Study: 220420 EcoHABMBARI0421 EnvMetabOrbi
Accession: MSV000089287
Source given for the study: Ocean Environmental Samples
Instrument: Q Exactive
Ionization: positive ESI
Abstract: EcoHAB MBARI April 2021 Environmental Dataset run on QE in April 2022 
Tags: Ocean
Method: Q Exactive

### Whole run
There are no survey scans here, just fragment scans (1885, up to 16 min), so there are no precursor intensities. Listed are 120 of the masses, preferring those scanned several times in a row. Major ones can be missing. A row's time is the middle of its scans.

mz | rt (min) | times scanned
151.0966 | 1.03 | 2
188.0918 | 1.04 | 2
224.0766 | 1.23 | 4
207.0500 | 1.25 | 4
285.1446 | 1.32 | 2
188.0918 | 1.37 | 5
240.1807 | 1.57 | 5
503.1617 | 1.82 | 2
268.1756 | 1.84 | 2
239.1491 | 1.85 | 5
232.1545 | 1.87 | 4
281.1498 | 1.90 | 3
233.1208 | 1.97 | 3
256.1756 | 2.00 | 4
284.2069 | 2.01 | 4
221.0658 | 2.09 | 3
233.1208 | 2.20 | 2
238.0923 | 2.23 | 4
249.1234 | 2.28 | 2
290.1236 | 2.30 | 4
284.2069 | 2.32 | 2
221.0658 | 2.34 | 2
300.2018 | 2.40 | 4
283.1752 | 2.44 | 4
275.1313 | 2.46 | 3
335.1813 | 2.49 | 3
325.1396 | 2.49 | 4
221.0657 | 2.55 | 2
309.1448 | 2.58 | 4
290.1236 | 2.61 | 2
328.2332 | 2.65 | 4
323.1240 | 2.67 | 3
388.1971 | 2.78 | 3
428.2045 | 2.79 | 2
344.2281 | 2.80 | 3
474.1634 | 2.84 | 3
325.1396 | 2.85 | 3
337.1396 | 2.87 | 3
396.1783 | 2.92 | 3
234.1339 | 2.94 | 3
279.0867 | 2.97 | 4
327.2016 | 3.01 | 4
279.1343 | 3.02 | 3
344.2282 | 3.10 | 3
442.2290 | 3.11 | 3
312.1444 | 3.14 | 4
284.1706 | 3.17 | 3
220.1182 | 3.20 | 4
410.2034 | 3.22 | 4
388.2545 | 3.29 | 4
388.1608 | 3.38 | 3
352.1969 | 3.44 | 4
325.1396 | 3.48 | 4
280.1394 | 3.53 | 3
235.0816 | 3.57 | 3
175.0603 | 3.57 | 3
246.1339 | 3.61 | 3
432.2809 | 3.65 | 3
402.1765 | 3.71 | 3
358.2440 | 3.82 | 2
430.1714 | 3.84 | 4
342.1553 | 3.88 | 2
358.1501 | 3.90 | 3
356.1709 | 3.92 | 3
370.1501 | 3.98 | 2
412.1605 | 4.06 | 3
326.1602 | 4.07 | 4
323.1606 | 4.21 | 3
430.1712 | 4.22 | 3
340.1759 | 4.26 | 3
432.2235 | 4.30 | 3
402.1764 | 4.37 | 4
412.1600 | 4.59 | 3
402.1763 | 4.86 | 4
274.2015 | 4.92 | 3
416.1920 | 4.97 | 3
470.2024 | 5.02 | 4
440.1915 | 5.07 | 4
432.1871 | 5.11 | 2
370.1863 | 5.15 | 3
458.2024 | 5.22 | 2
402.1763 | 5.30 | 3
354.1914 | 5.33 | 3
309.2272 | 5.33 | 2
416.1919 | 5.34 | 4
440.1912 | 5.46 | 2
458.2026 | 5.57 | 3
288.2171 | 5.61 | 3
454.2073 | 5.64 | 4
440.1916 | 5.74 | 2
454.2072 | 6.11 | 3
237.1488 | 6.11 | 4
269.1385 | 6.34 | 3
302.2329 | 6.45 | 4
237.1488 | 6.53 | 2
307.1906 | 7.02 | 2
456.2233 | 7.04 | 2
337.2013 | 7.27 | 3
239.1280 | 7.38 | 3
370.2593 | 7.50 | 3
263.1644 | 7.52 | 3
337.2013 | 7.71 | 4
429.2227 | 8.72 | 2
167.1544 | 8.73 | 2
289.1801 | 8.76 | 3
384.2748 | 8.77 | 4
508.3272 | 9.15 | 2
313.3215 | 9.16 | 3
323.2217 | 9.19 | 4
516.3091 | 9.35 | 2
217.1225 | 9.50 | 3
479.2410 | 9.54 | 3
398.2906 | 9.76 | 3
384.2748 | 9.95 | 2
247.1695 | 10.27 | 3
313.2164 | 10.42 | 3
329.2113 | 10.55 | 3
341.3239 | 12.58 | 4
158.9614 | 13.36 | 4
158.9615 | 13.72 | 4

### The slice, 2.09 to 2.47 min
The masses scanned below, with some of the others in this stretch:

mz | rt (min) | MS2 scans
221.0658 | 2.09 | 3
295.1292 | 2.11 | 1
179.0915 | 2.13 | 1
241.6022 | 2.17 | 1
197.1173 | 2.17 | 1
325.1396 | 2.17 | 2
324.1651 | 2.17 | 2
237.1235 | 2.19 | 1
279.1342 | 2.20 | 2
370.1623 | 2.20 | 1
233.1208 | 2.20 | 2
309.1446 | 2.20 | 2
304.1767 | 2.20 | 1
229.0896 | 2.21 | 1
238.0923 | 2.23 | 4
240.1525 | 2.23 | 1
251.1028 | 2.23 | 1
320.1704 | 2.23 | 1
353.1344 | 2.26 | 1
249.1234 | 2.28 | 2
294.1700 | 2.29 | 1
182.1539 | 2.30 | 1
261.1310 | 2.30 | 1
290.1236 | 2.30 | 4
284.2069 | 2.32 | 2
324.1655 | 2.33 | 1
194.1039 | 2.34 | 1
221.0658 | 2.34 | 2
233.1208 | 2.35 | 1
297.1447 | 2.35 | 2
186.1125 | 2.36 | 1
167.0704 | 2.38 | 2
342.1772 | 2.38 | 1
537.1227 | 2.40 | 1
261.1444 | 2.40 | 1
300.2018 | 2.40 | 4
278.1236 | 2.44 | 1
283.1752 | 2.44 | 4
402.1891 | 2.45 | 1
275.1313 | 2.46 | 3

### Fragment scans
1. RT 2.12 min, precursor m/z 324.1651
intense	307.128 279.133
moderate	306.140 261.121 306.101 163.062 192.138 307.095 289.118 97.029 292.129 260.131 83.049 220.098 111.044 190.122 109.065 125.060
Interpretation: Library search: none. No confident formula. Fragments with one fitting formula: 111.044 C6H7O2+, 109.065 C7H9O+, 97.029 C5H5O2+, 83.049 C5H7O+.

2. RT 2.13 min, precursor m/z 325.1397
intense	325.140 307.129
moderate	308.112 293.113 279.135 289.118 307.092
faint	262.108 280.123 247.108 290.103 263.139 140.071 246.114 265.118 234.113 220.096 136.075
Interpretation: Ion C15H21N2O6+, likely [M+H]+ of C15H20N2O6; structure open.
Annotated peaks:
136.075 C8H10NO+
140.071 C7H10NO2+
234.113 C13H16NO3+ loss of C2H5NO3
247.108 C13H15N2O3+ loss of C2H6O3
262.108 C14H16NO4+ loss of CH5NO2
263.139 C14H19N2O3+ loss of CH2O3
265.118 C13H17N2O4+ loss of C2H4O2
279.135 C14H19N2O4+ loss of CH2O2
290.103 C15H16NO5+ loss of H2O + NH3
293.113 C14H17N2O5+ loss of CH4O
307.129 C15H19N2O5+ loss of H2O
325.140 C15H21N2O6+ (precursor)

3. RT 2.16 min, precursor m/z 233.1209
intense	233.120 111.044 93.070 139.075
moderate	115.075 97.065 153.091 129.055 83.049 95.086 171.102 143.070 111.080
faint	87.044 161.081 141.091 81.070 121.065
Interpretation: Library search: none. Candidate ion formulas, none certain: C11H21O3S+ 0.88. If C11H21O3S+: assigned product ions: 171.102 C9H15O3+, 153.091 C9H13O2+, 143.070 C7H11O3+, 141.091 C8H13O2+, 139.075 C8H11O2+, 129.055 C6H9O3+, 121.065 C8H9O+, 115.075 C6H11O2+, 111.080 C7H11O+, 111.044 C6H7O2+, 97.065 C6H9O+, 95.086 C7H11+, 93.070 C7H9+, 87.044 C4H7O2+, 83.049 C5H7O+, 81.070 C6H9+.

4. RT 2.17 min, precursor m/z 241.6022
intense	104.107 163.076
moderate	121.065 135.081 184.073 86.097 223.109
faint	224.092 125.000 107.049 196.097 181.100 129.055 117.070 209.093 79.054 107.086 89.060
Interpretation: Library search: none. No confident formula.

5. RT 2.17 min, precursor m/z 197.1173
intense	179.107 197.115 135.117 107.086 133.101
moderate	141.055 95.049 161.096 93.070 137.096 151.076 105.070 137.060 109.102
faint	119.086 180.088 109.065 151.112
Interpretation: Formula C11H16O3, ion [M+H]+. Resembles Loliolide (CC12CC(O)CC(C)(C)C1=CC(=O)O2) but not peak for peak; possibly an isomer.
Annotated peaks:
93.070 C7H9+
95.049 C6H7O+
105.070 C8H9+ loss of C3H8O3
107.086 C8H11+ loss of C3H6O3
109.065 C7H9O+ loss of C4H8O2
109.102 C8H13+ loss of C3H4O3
119.086 C9H11+ loss of C2H6O3
133.101 C10H13+ loss of CH2O2 + H2O
135.117 C10H15+ loss of CH2O3
137.060 C8H9O2+ loss of C3H8O
137.096 C9H13O+ loss of C2H4O2
151.076 C9H11O2+ loss of C2H6O
151.112 C10H15O+ loss of CH2O2
161.096 C11H13O+ loss of 2 H2O
179.107 C11H15O2+ loss of H2O

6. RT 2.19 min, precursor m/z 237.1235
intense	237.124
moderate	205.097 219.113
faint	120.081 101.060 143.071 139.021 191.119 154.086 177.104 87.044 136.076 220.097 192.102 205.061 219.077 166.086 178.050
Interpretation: Composition C12H17N2O3+; not identified further.
Annotated peaks:
87.044 C4H7O2+
101.060 C5H9O2+
120.081 C8H10N+
136.076 C8H10NO+
143.071 C7H11O3+ loss of C5H6N2
154.086 C8H12NO2+ loss of C4H5NO
166.086 C9H12NO2+ loss of C3H5NO
178.050 C9H8NO3+ loss of C3H9N
191.119 C11H15N2O+ loss of CH2O2
192.102 C11H14NO2+ loss of CH3NO
205.097 C11H13N2O2+ loss of CH4O
219.113 C12H15N2O2+ loss of H2O
220.097 C12H14NO3+ loss of NH3
237.124 C12H17N2O3+ (precursor)

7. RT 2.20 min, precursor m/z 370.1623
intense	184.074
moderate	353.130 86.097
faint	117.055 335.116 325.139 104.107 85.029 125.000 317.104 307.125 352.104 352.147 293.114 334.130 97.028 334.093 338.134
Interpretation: A weak lead: LPC 6:1;O, C14H28NO8P, [M+H]+.
Annotated peaks:
85.029 C4H5O2+
86.097 C5H12N+
104.107 C5H14NO+
117.055 C5H9O3+
125.000 C2H6O4P+
184.074 C5H15NO4P+

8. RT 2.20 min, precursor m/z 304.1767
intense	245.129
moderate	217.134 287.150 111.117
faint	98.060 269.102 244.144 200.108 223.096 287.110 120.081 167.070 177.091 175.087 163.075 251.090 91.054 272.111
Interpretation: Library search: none. No confident formula. Mass differences fit NH3 to 287.150. Fragments with one fitting formula: 111.117 C8H15+, 98.060 C5H8NO+.

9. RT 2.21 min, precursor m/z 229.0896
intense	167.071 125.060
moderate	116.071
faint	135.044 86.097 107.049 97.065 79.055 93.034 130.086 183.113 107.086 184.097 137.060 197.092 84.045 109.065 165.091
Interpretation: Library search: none. No confident formula. Fragments with one fitting formula: 167.071 C9H11O3+, 125.060 C7H9O2+.

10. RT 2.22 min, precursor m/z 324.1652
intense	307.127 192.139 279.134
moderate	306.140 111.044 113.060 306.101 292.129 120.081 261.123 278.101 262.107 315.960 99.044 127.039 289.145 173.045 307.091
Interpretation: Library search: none. No confident formula. Fragments with one fitting formula: 120.081 C8H10N+, 113.060 C6H9O2+, 111.044 C6H7O2+, 99.044 C5H7O2+. Often a marker: 120.081 (phenylalanine immonium); isomers are possible.

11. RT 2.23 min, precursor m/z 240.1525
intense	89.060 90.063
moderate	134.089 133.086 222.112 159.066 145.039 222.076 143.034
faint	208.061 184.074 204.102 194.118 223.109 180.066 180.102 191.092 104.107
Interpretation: Composition C10H23O6+; not identified further. What was isolated is the M+1 isotope of that ion.

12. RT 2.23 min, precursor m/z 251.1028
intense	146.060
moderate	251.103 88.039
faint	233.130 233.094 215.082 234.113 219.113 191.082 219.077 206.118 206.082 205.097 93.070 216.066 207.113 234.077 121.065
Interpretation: Composition C12H15N2O4+; not identified further.
Annotated peaks:
88.039 C3H6NO2+
146.060 C9H8NO+
215.082 C12H11N2O2+ loss of 2 H2O
251.103 C12H15N2O4+ (precursor)

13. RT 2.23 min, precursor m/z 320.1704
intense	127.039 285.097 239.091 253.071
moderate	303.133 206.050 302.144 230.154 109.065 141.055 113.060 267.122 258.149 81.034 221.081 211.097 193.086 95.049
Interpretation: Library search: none. No confident formula. Fragments with one fitting formula: 141.055 C7H9O3+, 127.039 C6H7O3+, 113.060 C6H9O2+, 109.065 C7H9O+, 95.049 C6H7O+, 81.034 C5H5O+.

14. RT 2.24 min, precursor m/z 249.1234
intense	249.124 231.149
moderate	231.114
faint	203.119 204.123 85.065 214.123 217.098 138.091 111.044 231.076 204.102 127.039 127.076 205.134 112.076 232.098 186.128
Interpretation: Ion formula probably C13H17N2O3+.

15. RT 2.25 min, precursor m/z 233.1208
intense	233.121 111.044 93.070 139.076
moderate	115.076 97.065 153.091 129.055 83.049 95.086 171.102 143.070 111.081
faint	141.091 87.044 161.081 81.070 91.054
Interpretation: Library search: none. Candidate ion formulas, none certain: C11H21O3S+ 0.87. If C11H21O3S+: fragments: 171.102 C9H15O3+, 153.091 C9H13O2+, 143.070 C7H11O3+, 141.091 C8H13O2+, 139.076 C8H11O2+, 129.055 C6H9O3+, 115.076 C6H11O2+, 111.081 C7H11O+, 111.044 C6H7O2+, 97.065 C6H9O+, 95.086 C7H11+, 93.070 C7H9+, 91.054 C7H7+, 87.044 C4H7O2+, 83.049 C5H7O+, 81.070 C6H9+.

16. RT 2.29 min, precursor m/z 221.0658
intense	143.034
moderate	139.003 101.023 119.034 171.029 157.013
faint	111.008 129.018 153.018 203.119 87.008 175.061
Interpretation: Likely dimethyl citrate, COC(=O)CC(O)(CC(=O)O)C(=O)OC or a close isomer (C8H12O7, [M+H]+).
Candidates for C8H12O7 [M+H]+, with the chance of each:
0.32 dimethyl citrate, COC(=O)CC(O)(CC(=O)O)C(=O)OC
0.25 Citronensauredimethylester, COC(=O)CC(O)(CC(=O)OC)C(=O)O
0.05 3-methoxy-3-methoxycarbonylpentanedioic acid, COC(=O)C(CC(=O)O)(CC(=O)O)OC
0.38 something else
Annotated peaks:
101.023 C4H5O3+
111.008 C5H3O3+
119.034 C4H7O4+
143.034 C6H7O4+ loss of C2H6O3
157.013 C6H5O5+
171.029 C7H7O5+

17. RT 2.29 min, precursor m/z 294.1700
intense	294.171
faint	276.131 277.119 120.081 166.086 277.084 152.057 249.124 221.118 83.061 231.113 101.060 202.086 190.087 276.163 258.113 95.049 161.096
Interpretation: Ion formula probably C16H24NO4+.

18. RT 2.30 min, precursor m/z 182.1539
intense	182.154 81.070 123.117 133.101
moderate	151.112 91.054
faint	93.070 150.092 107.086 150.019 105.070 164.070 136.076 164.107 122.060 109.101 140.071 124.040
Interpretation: Composition C11H20NO+; not identified further.
Annotated peaks:
81.070 C6H9+
91.054 C7H7+
93.070 C7H9+ loss of C4H11NO
105.070 C8H9+
107.086 C8H11+ loss of C3H9NO
109.101 C8H13+ loss of C3H7NO
123.117 C9H15+ loss of C2H5NO
133.101 C10H13+
151.112 C10H15O+ loss of CH5N
182.154 C11H20NO+ (precursor)

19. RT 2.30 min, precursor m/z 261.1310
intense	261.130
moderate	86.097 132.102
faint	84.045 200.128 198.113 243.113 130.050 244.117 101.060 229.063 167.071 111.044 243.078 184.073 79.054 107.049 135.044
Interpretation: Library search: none. No confident formula. Fragments with one fitting formula: 132.102 C6H14NO2+, 107.049 C7H7O+, 86.097 C5H12N+, 84.045 C4H6NO+, 79.054 C6H7+. Often a marker: 84.045 (glutamate or glutamine fragment); isomers are possible.

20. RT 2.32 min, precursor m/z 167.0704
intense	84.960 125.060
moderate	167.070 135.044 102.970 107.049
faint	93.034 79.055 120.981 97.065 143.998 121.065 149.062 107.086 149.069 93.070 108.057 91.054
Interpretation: Composition C9H11O3+; not identified further.
Annotated peaks:
79.055 C6H7+ loss of C3H4O3
93.034 C6H5O+ loss of C3H6O2
97.065 C6H9O+ loss of C3H2O2
107.049 C7H7O+ loss of C2H4O2
121.065 C8H9O+ loss of CH2O2
125.060 C7H9O2+ loss of C2H2O
135.044 C8H7O2+ loss of CH4O
167.070 C9H11O3+ (precursor)

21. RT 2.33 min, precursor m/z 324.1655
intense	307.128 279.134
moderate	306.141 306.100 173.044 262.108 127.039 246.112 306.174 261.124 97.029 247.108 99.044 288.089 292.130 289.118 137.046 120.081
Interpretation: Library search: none. No confident formula. Fragments with one fitting formula: 137.046 C5H5N4O+, 120.081 C8H10N+, 99.044 C5H7O2+, 97.029 C5H5O2+. Often a marker: 120.081 (phenylalanine immonium); isomers are possible.

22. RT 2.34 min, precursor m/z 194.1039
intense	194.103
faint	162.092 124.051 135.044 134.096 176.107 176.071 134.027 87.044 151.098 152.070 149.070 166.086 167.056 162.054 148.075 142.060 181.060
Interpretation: Ion C8H12N5O+, likely [M+H]+ of C8H11N5O; structure open.

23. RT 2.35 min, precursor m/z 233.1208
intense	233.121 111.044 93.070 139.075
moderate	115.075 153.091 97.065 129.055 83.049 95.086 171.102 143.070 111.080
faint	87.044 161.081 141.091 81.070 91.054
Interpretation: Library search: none. Candidate ion formulas, none certain: C11H21O3S+ 0.87. If C11H21O3S+: fragment formulas: 171.102 C9H15O3+, 153.091 C9H13O2+, 143.070 C7H11O3+, 141.091 C8H13O2+, 139.075 C8H11O2+, 129.055 C6H9O3+, 115.075 C6H11O2+, 111.080 C7H11O+, 111.044 C6H7O2+, 97.065 C6H9O+, 95.086 C7H11+, 93.070 C7H9+, 91.054 C7H7+, 87.044 C4H7O2+, 83.049 C5H7O+, 81.070 C6H9+.

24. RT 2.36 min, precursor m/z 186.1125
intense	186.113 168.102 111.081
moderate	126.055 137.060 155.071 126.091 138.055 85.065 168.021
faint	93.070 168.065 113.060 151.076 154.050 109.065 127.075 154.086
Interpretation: Composition C9H16NO3+; not identified further.
Annotated peaks:
85.065 C5H9O+
93.070 C7H9+ loss of C2H7NO3
109.065 C7H9O+ loss of C2H7NO2
111.081 C7H11O+ loss of C2H5NO2
113.060 C6H9O2+ loss of C3H7NO
126.055 C6H8NO2+ loss of C3H8O
126.091 C7H12NO+ loss of C2H4O2
127.075 C7H11O2+ loss of C2H5NO
137.060 C8H9O2+
138.055 C7H8NO2+
151.076 C9H11O2+ loss of H2O + NH3
154.086 C8H12NO2+ loss of CH4O
155.071 C8H11O3+ loss of CH5N
168.102 C9H14NO2+ loss of H2O
186.113 C9H16NO3+ (precursor)

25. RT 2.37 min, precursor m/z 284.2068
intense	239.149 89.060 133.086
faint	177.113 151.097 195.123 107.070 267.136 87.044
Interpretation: [M+NH4]+ of C12H26O6; best candidate, uncertain: 3,6,9,12,15-Pentaoxaheptadecan-1-ol, CCOCCOCCOCCOCCOCCO.
Candidates for C12H26O6 [M+NH4]+, with the chance of each:
0.55 3,6,9,12,15-Pentaoxaheptadecan-1-ol, CCOCCOCCOCCOCCOCCO
0.45 something else
Annotated peaks:
89.060 C4H9O2+
133.086 C6H13O3+
151.097 C6H15O4+
239.149 C10H23O6+ loss of C2H7N

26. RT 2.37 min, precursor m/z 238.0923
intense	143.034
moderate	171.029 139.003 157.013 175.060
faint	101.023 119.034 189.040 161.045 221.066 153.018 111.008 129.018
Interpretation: Ion C8H16NO7+, likely [M+NH4]+ of C8H12O7; structure open.
Candidates for C8H12O7 [M+NH4]+, with the chance of each:
0.31 Citronensauredimethylester, COC(=O)CC(O)(CC(=O)OC)C(=O)O
0.13 dimethyl citrate, COC(=O)CC(O)(CC(=O)O)C(=O)OC
0.04 3-methoxy-3-methoxycarbonylpentanedioic acid, COC(=O)C(CC(=O)O)(CC(=O)O)OC
0.52 something else
Annotated peaks:
101.023 C4H5O3+
119.034 C4H7O4+
143.034 C6H7O4+
157.013 C6H5O5+
171.029 C7H7O5+
175.060 C7H11O5+ loss of CH5NO2
189.040 C7H9O6+

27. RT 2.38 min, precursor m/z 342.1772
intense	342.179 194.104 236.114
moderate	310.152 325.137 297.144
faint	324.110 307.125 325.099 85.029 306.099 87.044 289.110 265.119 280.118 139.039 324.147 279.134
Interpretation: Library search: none. No confident formula. Mass differences fit CH4O to 310.152. Fragments with one fitting formula: 139.039 C7H7O3+, 87.044 C4H7O2+, 85.029 C4H5O2+.

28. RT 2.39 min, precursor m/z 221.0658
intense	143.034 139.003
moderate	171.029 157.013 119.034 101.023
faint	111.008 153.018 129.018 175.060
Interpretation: Likely dimethyl citrate, COC(=O)CC(O)(CC(=O)O)C(=O)OC or a close isomer (C8H12O7, [M+H]+).
Candidates for C8H12O7 [M+H]+, with the chance of each:
0.32 dimethyl citrate, COC(=O)CC(O)(CC(=O)O)C(=O)OC
0.25 Citronensauredimethylester, COC(=O)CC(O)(CC(=O)OC)C(=O)O
0.05 3-methoxy-3-methoxycarbonylpentanedioic acid, COC(=O)C(CC(=O)O)(CC(=O)O)OC
0.38 something else
Annotated peaks:
101.023 C4H5O3+
111.008 C5H3O3+
119.034 C4H7O4+
143.034 C6H7O4+ loss of C2H6O3
157.013 C6H5O5+
171.029 C7H7O5+

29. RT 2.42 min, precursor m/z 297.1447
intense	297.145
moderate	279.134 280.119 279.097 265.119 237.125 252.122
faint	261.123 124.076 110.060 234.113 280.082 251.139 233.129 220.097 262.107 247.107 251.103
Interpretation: Composition C14H21N2O5+; not identified further.
Annotated peaks:
110.060 C6H8NO+
124.076 C7H10NO+
220.097 C12H14NO3+ loss of C2H7NO2
233.129 C13H17N2O2+ loss of CH2O2 + H2O
234.113 C13H16NO3+ loss of CH5NO2
247.107 C13H15N2O3+
251.103 C12H15N2O4+ loss of C2H6O
251.139 C13H19N2O3+ loss of CH2O2
261.123 C14H17N2O3+ loss of 2 H2O
262.107 C14H16NO4+ loss of H2O + NH3
265.119 C13H17N2O4+ loss of CH4O
279.134 C14H19N2O4+ loss of H2O
280.119 C14H18NO5+ loss of NH3
297.145 C14H21N2O5+ (precursor)

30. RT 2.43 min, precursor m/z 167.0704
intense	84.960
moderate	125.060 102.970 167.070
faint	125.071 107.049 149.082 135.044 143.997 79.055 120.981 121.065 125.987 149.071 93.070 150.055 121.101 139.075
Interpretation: Composition C9H11O3+; not identified further.

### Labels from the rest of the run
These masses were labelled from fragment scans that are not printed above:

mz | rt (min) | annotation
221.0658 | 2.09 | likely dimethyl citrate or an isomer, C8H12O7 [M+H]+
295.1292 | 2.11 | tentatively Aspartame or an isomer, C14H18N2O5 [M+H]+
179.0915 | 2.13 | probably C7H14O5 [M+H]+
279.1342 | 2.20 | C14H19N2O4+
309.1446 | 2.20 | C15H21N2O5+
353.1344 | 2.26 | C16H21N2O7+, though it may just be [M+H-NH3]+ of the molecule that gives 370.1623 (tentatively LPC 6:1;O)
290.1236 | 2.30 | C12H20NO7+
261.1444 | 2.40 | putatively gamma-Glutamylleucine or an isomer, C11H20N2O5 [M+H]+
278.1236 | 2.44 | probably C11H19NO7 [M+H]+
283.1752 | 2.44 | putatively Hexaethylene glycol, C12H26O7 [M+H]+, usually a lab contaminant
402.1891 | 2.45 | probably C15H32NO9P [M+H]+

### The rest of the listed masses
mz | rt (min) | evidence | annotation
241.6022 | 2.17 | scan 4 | unknown
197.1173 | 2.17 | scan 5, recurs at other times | tentatively Loliolide or an isomer, C11H16O3 [M+H]+ (perhaps background, or a peak's tail)
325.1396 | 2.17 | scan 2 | probably C15H20N2O6 [M+H]+
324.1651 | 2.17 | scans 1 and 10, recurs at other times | unknown (perhaps background, or a peak's tail)
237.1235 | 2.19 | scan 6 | C12H17N2O3+
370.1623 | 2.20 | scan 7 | tentatively LPC 6:1;O, C14H28NO8P [M+H]+
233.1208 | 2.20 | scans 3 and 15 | unknown
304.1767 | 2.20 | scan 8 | unknown
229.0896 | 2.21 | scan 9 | unknown
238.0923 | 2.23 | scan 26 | probably C8H12O7 [M+NH4]+
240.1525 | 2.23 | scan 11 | perhaps an isotope peak of C10H23O6+
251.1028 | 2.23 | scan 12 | C12H15N2O4+
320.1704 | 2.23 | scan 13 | unknown
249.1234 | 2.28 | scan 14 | tentatively C13H17N2O3+
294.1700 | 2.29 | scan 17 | tentatively C16H24NO4+
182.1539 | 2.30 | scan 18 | C11H20NO+
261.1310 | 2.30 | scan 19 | unknown
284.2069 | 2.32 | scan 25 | tentatively 3,6,9,12,15-Pentaoxaheptadecan-1-ol, C12H26O6 [M+NH4]+, usually a lab contaminant
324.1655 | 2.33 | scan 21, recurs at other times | unknown (perhaps background, or a peak's tail)
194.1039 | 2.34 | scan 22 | probably C8H11N5O [M+H]+
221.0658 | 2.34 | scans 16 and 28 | likely dimethyl citrate or an isomer, C8H12O7 [M+H]+
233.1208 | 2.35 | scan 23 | unknown
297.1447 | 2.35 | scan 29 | C14H21N2O5+
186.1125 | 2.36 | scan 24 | C9H16NO3+
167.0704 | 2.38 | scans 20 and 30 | C9H11O3+
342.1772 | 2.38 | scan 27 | unknown
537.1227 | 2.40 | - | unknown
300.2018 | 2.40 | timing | probably [M+NH4]+ of the molecule that gives 283.1752 (putatively Hexaethylene glycol), usually a lab contaminant
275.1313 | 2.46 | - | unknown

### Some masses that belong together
- At 2.44 min, 2 masses probably come from one molecule, putatively Hexaethylene glycol (C12H26O7), usually a lab contaminant: 283.1752 [M+H]+ and 300.2018 [M+NH4]+.